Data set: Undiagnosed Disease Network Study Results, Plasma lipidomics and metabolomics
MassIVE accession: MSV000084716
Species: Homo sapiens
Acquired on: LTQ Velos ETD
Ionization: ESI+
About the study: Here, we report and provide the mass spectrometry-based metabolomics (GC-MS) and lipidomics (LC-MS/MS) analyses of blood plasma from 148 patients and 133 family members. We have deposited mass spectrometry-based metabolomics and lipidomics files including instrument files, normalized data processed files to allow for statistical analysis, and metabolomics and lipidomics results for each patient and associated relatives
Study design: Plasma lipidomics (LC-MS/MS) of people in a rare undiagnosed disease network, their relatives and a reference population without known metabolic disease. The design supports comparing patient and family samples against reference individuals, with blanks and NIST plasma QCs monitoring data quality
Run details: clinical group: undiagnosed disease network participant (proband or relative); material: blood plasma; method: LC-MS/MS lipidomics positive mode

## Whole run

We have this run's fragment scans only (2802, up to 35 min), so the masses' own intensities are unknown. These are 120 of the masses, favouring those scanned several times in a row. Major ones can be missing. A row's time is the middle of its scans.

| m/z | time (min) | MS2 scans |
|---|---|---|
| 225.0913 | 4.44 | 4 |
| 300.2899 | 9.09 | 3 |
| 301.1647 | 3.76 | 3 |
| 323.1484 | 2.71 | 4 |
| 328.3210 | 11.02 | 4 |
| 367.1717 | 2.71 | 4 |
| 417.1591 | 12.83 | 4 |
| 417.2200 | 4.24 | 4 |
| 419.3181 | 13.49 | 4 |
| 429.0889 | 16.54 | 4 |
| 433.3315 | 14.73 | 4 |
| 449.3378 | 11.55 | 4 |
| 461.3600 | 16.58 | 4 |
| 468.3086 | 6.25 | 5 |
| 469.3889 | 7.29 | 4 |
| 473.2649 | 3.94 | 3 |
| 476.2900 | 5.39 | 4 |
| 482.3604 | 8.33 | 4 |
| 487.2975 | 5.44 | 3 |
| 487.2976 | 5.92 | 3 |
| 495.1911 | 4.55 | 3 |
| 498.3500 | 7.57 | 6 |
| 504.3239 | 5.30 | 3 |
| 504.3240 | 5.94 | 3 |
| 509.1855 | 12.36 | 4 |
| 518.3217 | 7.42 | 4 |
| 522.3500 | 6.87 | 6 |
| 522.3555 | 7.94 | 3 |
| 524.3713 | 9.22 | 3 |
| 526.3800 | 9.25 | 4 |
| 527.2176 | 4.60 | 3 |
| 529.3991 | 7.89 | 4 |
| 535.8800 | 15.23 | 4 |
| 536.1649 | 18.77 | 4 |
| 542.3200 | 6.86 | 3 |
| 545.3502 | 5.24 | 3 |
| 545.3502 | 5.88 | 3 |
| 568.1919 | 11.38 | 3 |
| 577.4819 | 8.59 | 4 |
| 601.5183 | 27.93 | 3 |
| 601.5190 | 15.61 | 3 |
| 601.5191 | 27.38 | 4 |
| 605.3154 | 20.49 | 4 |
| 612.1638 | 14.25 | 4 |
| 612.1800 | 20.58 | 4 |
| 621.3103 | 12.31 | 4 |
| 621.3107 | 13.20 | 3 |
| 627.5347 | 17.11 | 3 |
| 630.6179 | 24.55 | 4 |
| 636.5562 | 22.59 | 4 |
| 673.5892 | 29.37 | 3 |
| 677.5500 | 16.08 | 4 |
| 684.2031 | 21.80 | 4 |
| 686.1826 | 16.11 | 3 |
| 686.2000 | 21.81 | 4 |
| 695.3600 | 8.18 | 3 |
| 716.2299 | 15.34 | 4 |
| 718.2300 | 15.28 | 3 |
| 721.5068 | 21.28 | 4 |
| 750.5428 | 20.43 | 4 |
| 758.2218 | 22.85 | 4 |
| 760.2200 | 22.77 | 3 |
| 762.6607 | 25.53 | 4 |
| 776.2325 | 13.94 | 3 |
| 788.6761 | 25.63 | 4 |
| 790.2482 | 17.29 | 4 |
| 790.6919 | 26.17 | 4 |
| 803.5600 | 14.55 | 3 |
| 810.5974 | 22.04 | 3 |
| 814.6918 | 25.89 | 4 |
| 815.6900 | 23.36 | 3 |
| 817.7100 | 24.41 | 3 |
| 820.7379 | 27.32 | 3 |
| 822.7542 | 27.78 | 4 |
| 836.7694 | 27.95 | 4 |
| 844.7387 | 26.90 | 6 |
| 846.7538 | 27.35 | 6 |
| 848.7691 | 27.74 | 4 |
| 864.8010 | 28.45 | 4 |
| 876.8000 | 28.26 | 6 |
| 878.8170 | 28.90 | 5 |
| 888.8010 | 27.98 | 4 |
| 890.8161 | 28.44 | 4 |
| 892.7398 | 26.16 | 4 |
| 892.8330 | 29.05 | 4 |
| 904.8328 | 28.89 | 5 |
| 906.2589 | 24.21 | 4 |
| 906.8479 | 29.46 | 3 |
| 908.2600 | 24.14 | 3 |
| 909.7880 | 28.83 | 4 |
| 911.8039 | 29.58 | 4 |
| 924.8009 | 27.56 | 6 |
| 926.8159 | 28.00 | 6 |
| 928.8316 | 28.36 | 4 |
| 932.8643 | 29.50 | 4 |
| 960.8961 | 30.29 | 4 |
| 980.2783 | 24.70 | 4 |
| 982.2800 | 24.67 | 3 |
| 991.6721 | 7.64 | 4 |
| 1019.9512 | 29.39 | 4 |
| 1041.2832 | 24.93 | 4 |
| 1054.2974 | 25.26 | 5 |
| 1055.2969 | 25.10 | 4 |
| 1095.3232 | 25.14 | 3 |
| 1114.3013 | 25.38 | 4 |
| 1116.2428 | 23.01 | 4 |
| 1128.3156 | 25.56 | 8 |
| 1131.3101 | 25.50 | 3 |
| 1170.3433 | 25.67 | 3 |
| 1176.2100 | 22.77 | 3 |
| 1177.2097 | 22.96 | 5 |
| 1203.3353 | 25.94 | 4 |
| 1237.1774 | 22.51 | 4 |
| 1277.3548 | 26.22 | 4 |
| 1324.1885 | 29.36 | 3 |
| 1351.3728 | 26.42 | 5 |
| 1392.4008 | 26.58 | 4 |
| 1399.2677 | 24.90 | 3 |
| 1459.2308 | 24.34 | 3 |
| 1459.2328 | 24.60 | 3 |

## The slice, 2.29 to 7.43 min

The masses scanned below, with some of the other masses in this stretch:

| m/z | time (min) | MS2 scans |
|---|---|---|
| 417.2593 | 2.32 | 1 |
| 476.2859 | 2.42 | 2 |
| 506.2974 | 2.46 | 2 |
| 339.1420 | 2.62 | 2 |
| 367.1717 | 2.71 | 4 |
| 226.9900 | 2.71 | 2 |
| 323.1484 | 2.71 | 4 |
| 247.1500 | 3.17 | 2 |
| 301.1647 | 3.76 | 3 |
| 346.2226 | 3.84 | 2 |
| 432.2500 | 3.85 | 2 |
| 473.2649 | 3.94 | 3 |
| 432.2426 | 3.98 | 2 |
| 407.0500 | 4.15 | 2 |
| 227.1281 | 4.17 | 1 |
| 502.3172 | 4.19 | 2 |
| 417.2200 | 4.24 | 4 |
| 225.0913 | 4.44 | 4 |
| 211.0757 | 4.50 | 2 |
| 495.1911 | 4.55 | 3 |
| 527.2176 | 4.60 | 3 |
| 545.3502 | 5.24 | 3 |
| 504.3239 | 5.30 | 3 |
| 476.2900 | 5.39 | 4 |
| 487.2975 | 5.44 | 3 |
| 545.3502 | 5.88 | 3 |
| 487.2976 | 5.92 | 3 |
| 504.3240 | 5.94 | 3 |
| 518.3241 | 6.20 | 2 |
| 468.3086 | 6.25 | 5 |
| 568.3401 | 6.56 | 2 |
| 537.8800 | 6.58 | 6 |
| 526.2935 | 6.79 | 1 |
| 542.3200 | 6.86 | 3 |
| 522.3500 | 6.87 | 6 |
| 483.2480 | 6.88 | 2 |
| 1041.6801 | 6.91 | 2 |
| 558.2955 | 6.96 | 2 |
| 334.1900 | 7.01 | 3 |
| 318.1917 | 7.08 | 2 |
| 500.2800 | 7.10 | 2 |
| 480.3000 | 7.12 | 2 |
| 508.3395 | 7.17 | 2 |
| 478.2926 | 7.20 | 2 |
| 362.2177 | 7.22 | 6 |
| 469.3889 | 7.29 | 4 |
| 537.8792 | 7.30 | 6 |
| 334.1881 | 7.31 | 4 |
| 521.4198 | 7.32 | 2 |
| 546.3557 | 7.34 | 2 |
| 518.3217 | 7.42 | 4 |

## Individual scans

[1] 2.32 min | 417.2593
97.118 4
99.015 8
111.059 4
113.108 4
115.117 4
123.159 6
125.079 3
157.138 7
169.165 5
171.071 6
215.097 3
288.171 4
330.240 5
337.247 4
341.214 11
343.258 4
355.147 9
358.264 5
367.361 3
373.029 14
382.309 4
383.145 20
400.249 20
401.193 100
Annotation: Tentative composition C21H38FN2O3S+. A better scan would help confirm this. Some main peaks are unassigned, so the spectrum may be mixed.

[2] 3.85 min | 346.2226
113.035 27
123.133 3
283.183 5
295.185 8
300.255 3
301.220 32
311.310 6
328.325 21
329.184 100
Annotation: Composition C17H32NO6+; not identified further. A better scan would help confirm this.

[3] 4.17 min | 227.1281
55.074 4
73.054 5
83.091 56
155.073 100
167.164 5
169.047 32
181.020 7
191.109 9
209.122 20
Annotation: Tentative composition C12H19O4+. A better scan would help confirm this. Some main peaks are unassigned, so the spectrum may be mixed.

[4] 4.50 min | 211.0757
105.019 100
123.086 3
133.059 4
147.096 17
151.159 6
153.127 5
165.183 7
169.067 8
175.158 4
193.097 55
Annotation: Composition C14H11O2+; not identified further. A better scan would help confirm this. Some main peaks are unassigned, so the spectrum may be mixed.

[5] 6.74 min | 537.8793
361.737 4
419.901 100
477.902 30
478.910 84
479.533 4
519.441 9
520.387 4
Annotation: Likely inorganic or metal-containing ion. Estimated probability 0.65.

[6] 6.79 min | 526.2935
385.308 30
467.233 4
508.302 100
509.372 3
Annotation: Tentative composition C30H36N7O2+. A better scan would help confirm this.

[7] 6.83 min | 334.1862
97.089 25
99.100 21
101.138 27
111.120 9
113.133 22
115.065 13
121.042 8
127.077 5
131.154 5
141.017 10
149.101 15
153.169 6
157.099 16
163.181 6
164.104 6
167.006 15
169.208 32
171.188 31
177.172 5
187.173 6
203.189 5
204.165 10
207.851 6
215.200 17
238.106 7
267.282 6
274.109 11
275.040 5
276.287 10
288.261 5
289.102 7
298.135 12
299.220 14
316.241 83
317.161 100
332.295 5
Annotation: Losses from the precursor: NH3 to 317.161. Composition C15H28NO7+; not identified further. A better scan would help confirm this.

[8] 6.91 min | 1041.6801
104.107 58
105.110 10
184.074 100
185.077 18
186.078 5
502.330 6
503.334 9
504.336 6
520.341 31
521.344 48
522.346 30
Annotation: Tentative composition C52H101N2O14P2+. What was isolated is the M+2 isotope of that ion. Estimated probability 0.76.

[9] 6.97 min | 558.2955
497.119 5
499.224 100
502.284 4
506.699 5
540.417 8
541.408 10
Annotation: Probably LPC 18:2, C26H50NO7P, as [M+K]+. Another ion of the same compound would help confirm this. Estimated probability 0.80.

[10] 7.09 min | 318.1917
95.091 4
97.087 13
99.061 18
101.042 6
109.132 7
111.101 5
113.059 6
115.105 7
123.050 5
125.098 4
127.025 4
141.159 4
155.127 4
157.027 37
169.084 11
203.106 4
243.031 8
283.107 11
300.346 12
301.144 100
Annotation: Composition C15H28NO6+; not identified further. A better scan would help confirm this. Some main peaks are unassigned, so the spectrum may be mixed.

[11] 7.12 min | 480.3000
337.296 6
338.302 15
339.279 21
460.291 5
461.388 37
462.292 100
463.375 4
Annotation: Tentative composition C23H45NO7P+. What was isolated is the M+2 isotope of that ion.

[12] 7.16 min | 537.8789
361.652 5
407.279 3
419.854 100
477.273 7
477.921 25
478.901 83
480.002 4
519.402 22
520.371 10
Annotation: Likely inorganic or metal-containing ion. Estimated probability 0.65.

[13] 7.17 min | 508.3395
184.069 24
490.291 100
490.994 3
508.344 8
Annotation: Tentative composition C25H51NO7P+. Some main peaks are unassigned, so the spectrum may be mixed.

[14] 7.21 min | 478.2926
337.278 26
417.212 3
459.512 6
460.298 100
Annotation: Tentative composition C23H45NO7P+. Some main peaks are unassigned, so the spectrum may be mixed.

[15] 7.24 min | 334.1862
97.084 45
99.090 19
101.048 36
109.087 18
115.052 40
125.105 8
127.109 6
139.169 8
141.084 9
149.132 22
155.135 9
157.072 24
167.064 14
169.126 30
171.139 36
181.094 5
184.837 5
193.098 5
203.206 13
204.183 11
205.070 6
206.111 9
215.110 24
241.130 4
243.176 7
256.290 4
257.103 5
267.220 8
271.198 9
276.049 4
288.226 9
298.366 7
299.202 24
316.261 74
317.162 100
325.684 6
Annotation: Composition C15H28NO7+; not identified further. A better scan would help confirm this.

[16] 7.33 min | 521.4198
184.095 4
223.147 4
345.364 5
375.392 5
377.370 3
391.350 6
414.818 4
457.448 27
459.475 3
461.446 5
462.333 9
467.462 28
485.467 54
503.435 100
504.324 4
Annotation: Tentative composition C32H57O5+. A better scan would help confirm this. Some main peaks are unassigned, so the spectrum may be mixed.

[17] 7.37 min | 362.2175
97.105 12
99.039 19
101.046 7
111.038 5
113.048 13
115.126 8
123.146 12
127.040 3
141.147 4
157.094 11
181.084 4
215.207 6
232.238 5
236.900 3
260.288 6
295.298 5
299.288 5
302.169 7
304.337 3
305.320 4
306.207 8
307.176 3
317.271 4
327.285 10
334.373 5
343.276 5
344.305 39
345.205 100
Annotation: Composition C17H32NO7+; not identified further. A better scan would help confirm this.

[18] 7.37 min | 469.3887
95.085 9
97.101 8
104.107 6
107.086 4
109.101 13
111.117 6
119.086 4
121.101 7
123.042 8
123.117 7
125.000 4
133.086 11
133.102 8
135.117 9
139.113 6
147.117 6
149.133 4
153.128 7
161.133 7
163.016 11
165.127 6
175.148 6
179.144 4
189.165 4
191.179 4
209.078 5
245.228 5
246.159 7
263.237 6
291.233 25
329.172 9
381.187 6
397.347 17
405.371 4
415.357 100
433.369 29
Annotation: Losses from the precursor: 2 H2O to 433.369, 3 H2O to 415.357. Tentative composition C28H53O5+. Estimated probability 0.53.

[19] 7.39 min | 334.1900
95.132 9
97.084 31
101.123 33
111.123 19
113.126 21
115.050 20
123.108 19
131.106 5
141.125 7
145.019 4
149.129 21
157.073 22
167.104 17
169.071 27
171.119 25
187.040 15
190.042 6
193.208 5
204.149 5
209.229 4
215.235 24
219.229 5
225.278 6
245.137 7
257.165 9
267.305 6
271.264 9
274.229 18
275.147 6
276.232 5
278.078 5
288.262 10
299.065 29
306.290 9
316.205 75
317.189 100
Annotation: Fragments with one fitting formula: 149.129 C6H17N2O2+, 115.050 C4H7N2O2+. Formula: undetermined. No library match.

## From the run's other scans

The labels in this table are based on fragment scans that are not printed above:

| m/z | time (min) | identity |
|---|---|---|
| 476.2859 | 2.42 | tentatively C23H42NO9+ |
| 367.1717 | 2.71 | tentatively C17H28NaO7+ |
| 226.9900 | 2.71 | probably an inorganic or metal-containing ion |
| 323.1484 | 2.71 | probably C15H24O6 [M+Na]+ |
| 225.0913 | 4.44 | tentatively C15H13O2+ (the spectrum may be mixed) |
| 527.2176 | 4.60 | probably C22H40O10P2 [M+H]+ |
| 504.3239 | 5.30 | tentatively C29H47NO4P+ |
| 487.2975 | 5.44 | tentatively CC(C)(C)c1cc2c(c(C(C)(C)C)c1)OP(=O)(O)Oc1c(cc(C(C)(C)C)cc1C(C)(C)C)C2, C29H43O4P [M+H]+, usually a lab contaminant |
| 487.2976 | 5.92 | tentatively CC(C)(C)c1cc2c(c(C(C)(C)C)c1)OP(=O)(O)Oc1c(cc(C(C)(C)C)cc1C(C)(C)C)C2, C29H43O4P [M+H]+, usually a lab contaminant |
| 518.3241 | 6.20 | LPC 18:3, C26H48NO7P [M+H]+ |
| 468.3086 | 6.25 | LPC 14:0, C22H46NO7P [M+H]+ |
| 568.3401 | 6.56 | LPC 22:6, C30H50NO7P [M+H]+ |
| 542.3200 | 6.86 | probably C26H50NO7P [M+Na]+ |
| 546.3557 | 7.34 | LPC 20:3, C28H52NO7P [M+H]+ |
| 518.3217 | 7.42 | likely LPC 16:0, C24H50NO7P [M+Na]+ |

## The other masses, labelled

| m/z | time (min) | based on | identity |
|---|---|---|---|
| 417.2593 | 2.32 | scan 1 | tentatively C21H38FN2O3S+ (the spectrum may be mixed) |
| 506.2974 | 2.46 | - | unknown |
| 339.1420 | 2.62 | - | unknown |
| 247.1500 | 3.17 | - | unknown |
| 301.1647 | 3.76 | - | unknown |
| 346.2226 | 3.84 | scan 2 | probably C17H32NO6+ |
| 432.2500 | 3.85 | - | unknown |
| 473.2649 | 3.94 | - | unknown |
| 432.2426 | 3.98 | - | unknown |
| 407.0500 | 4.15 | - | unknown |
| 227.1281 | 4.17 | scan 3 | tentatively C12H19O4+ (the spectrum may be mixed) |
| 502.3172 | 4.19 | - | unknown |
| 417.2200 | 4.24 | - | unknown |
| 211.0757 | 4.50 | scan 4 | probably C14H11O2+ (the spectrum may be mixed) |
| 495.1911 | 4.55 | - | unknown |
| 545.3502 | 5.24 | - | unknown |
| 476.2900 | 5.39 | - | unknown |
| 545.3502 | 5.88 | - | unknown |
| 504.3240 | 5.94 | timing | probably [M+NH4]+ of the molecule that gives 487.2976 (C29H43O4P), usually a lab contaminant |
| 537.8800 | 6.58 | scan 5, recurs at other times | probably an inorganic or metal-containing ion (perhaps background, or a peak's tail) |
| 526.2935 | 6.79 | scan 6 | tentatively C30H36N7O2+ |
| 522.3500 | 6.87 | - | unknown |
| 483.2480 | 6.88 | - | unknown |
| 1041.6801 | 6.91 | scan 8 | perhaps an isotope peak of C52H101N2O14P2+ |
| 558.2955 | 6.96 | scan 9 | likely LPC 18:2, C26H50NO7P [M+K]+ |
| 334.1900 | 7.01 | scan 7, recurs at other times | probably C15H28NO7+ (perhaps background, or a peak's tail) |
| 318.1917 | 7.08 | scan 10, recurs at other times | probably C15H28NO6+ (the spectrum may be mixed) (perhaps background, or a peak's tail) |
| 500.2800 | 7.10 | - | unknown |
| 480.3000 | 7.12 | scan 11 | perhaps an isotope peak of C23H45NO7P+ |
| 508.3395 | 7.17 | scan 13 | tentatively C25H51NO7P+ (the spectrum may be mixed) |
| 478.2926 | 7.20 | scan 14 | tentatively C23H45NO7P+ (the spectrum may be mixed) |
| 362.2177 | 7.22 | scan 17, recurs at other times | probably C17H32NO7+ (perhaps background, or a peak's tail) |
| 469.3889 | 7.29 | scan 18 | tentatively C28H53O5+ |
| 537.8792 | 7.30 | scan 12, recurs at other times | probably an inorganic or metal-containing ion (perhaps background, or a peak's tail) |
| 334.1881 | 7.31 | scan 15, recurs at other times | probably C15H28NO7+ (perhaps background, or a peak's tail) |
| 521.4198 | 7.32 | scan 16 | tentatively C32H57O5+ (the spectrum may be mixed) |

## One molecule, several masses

- At 5.92 min, 2 masses probably come from one molecule, tentatively CC(C)(C)c1cc2c(c(C(C)(C)C)c1)OP(=O)(O)Oc1c(cc(C(C)(C)C)cc1C(C)(C)C)C2 (C29H43O4P), usually a lab contaminant: 487.2976 [M+H]+ and 504.3240 [M+NH4]+.